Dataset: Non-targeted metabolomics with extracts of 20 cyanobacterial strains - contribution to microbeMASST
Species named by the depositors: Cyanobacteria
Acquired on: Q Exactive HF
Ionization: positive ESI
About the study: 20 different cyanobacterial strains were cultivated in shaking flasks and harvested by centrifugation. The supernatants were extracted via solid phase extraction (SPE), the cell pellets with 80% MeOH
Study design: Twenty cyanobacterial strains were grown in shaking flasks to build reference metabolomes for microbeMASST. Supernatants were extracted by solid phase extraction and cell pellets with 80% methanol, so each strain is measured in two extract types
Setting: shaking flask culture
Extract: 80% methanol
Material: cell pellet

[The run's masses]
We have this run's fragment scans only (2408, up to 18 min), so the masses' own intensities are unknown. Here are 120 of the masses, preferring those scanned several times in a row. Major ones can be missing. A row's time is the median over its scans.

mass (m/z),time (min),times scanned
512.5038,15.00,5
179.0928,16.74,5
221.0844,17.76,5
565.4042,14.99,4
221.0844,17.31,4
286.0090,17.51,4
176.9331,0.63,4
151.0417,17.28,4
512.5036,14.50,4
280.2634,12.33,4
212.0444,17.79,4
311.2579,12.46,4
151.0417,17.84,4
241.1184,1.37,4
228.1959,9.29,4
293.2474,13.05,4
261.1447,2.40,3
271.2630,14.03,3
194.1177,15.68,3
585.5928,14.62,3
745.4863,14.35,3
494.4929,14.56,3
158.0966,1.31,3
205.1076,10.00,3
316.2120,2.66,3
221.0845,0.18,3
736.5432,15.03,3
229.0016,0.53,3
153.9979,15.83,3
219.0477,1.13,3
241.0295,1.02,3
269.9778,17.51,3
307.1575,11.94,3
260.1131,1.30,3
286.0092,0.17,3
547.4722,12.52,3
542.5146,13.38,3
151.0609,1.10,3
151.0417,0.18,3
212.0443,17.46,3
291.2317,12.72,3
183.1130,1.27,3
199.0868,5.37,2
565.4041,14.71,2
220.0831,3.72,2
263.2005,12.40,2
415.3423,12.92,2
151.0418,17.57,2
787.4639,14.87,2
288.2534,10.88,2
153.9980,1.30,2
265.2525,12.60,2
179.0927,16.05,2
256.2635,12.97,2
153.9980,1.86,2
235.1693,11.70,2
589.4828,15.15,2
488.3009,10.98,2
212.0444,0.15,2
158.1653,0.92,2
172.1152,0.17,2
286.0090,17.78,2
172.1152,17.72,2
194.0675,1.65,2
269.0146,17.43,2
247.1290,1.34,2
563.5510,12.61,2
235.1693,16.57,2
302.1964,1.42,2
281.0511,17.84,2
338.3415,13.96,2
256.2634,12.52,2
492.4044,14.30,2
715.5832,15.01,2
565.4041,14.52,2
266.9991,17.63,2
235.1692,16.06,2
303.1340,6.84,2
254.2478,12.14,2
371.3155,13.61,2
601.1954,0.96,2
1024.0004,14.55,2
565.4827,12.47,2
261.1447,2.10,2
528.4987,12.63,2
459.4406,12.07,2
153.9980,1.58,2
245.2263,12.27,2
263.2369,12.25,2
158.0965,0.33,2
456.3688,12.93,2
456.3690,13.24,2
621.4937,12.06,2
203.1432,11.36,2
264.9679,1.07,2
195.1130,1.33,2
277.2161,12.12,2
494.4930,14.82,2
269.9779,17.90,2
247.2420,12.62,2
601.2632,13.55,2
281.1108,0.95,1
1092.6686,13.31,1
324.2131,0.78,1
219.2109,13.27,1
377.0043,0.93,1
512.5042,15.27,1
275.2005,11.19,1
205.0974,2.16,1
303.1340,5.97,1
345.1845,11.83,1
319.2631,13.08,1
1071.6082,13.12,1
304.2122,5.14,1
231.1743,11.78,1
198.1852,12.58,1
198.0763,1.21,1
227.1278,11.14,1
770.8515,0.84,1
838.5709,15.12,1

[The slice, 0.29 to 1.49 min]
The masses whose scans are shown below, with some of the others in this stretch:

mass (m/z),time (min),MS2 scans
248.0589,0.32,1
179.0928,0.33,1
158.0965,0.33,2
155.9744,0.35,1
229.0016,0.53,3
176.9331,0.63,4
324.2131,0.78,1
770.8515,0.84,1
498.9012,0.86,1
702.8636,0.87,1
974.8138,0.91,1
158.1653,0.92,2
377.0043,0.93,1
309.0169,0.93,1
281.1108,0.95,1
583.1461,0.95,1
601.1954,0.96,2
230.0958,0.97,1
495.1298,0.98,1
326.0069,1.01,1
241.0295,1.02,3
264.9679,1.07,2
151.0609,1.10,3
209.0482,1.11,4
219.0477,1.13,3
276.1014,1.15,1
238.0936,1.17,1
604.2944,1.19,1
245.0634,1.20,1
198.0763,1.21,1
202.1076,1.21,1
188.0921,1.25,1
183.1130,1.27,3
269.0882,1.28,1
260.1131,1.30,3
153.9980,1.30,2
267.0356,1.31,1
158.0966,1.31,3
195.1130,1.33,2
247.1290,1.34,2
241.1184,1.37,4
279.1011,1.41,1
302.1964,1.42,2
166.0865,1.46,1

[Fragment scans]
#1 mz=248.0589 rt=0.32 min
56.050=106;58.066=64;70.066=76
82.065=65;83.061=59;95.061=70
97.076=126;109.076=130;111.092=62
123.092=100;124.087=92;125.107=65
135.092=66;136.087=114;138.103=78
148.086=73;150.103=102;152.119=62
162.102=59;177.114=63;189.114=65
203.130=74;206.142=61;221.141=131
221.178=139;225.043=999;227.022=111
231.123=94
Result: Low-mass fragments fit 136.087 C7H10N3+, 109.076 C6H9N2+, 95.061 C5H7N2+, 83.061 C4H7N2+, 82.065 C5H8N+, 70.066 C4H8N+, 58.066 C3H8N+, 56.050 C3H6N+.

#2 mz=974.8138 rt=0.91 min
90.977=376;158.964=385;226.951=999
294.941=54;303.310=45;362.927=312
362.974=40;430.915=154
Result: Reads as salt cluster ion. Estimated probability 0.88.

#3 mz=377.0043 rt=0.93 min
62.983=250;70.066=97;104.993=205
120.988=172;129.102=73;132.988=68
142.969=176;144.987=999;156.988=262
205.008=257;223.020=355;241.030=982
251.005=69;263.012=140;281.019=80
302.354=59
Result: Low-mass fragments fit 129.102 C6H13N2O+, 70.066 C4H8N+.

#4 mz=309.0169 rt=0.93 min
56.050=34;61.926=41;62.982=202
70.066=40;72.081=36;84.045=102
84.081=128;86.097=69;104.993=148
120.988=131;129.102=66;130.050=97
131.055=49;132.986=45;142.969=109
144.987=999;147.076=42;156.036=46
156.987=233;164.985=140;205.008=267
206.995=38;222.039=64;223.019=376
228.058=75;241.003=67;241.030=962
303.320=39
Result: Low-mass fragments fit 86.097 C5H12N+, 84.081 C5H10N+, 84.045 C4H6NO+.

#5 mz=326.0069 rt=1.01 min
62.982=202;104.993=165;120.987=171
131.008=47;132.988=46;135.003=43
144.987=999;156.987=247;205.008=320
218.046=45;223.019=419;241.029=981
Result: Tentative composition C14H13ClNO2S2+. Estimated probability 0.50.
Annotated peaks: 120.987 C4H6ClS+; 132.988 C5H6ClS+; 135.003 C5H8ClS+; 144.987 C6H6ClS+; 156.987 C7H6ClS+; 205.008 C8H10ClO2S+; 241.029 C14H8ClNO+•

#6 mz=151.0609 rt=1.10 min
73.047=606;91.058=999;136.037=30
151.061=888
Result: Tentative composition C6H15S2+. Estimated probability 0.65.
Ranked candidates for C6H15S2 [M]+: CC[S+](CC)CCS (in silico) (0.20); not listed (0.80)
Annotated peaks: 91.058 C4H11S+ loss of C2H4S; 151.061 precursor

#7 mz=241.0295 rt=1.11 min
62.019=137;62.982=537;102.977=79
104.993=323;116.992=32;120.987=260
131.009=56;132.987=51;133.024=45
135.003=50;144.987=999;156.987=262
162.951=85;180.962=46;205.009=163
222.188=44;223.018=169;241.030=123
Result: Neutral losses: H2O to 223.018, 2 H2O to 205.009.

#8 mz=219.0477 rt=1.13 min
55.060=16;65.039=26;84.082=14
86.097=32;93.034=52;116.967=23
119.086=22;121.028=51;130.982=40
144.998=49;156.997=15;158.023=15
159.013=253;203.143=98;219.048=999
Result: Low-mass fragments fit 93.034 C6H5O+, 65.039 C5H5+.

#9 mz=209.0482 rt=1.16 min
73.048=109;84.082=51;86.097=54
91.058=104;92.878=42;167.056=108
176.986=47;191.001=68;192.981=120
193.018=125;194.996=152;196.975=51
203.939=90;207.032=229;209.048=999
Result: Reads as siloxane background ion. Estimated probability 0.95.

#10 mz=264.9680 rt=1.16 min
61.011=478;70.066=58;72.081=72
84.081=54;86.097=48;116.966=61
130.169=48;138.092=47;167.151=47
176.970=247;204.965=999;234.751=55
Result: Reads as inorganic or metal-containing ion. Estimated probability 0.80.

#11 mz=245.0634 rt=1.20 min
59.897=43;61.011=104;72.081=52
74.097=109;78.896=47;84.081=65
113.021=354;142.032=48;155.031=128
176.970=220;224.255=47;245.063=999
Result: Neutral losses: C5H8O4 to 113.021.

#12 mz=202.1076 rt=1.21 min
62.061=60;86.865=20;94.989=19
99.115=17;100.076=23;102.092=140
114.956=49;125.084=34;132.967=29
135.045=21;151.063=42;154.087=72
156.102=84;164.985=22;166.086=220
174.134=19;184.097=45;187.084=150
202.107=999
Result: Tentative composition C9H16NO4+. Estimated probability 0.71.
Ranked candidates for C9H15NO4 [M+H]+: CN(C)C1=C(O)C(=O)CC(O)(CO)C1 (in silico) (0.07); CNC1=C(OC)C(=O)CC(O)(CO)C1 (in silico) (0.03); not listed (0.90)
Annotated peaks: 62.061 C2H8NO+; 100.076 C5H10NO+; 102.092 C5H12NO+; 135.045 C8H7O2+; 151.063 C8H9NO2+•; 154.087 C8H12NO2+ loss of CH4O2; 156.102 C8H14NO2+ loss of CH2O2; 166.086 C9H12NO2+ loss of 2 H2O; 184.097 C9H14NO3+ loss of H2O; 202.107 precursor

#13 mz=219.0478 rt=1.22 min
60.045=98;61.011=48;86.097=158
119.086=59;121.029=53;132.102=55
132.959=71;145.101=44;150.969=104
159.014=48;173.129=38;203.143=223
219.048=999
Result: Low-mass fragments fit 60.045 C2H6NO+.

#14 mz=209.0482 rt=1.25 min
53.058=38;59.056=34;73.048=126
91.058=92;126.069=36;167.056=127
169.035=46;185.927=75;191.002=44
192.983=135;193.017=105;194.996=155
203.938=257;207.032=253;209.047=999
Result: Reads as siloxane background ion. A better scan would help confirm this. Estimated probability 0.93.

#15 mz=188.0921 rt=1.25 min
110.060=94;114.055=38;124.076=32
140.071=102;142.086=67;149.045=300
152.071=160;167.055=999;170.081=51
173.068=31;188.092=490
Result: Reads as siloxane background ion. Estimated probability 0.95.

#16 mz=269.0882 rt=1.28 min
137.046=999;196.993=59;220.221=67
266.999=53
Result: Ion C10H13N4O5+, likely [M+H]+ of C10H12N4O5; structure open. Estimated probability 0.89.
Ranked candidates for C10H12N4O5 [M+H]+: Inosine, O=c1nc[nH]c2c1ncn2C1OC(CO)C(O)C1O (0.35); Allopurinol riboside, OCC1OC(n2ncc3c(O)ncnc32)C(O)C1O (0.09); not listed (0.56)
Annotated peaks: 137.046 C5H5N4O+

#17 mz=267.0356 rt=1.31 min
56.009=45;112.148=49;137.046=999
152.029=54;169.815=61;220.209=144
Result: Low-mass fragments fit 137.046 C5H5N4O+. Formula candidates: C9H15O5S2+ 0.19.

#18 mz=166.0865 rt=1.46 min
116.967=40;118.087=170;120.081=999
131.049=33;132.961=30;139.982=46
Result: [M+H]+ of C9H11NO2; probably Phenylalanine, NC(Cc1ccccc1)C(=O)O or a near isomer. Estimated probability 0.71. Likely class: Carboxylic acids and derivatives.
Ranked candidates for C9H11NO2 [M+H]+: Phenylalanine, NC(Cc1ccccc1)C(=O)O (0.45); not listed (0.55)
Annotated peaks: 120.081 C8H10N+ loss of CH2O2

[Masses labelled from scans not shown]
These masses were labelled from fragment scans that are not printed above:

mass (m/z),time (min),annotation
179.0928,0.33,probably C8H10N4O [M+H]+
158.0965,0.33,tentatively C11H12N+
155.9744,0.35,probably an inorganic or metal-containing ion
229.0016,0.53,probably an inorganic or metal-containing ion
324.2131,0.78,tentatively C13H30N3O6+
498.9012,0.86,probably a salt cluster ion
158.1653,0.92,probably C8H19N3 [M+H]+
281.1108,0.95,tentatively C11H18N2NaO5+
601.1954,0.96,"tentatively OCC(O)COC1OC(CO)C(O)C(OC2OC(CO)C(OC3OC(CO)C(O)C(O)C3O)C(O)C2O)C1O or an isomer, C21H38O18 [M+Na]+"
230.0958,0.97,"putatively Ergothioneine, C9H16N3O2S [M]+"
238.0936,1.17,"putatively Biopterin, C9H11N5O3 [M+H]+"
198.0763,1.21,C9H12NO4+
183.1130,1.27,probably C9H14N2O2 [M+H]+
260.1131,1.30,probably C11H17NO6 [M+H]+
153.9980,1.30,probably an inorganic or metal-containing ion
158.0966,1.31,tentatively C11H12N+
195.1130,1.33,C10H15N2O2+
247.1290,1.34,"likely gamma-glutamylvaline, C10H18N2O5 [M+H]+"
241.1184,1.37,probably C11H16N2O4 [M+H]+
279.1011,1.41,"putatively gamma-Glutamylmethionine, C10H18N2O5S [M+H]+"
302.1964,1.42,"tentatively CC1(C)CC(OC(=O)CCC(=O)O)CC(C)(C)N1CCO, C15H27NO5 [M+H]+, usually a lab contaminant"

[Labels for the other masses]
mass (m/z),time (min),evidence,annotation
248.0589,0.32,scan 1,unknown
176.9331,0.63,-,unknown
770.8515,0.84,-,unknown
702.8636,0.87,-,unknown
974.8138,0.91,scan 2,probably a salt cluster ion
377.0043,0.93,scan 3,unknown
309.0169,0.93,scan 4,unknown
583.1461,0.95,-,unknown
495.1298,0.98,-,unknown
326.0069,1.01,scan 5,tentatively C14H13ClNO2S2+
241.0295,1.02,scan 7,unknown
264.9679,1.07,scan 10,probably an inorganic or metal-containing ion
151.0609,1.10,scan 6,tentatively C6H15S2+
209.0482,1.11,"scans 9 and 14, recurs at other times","probably a siloxane background ion (perhaps background, or a peak's tail)"
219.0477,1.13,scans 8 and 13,unknown
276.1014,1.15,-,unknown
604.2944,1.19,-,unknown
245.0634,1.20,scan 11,unknown
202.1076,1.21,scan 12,tentatively C9H16NO4+
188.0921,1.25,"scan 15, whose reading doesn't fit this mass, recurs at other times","unknown (perhaps background, or a peak's tail)"
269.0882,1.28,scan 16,probably C10H12N4O5 [M+H]+
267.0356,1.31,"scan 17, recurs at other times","unknown (perhaps background, or a peak's tail)"
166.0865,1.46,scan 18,"likely Phenylalanine or an isomer, C9H11NO2 [M+H]+"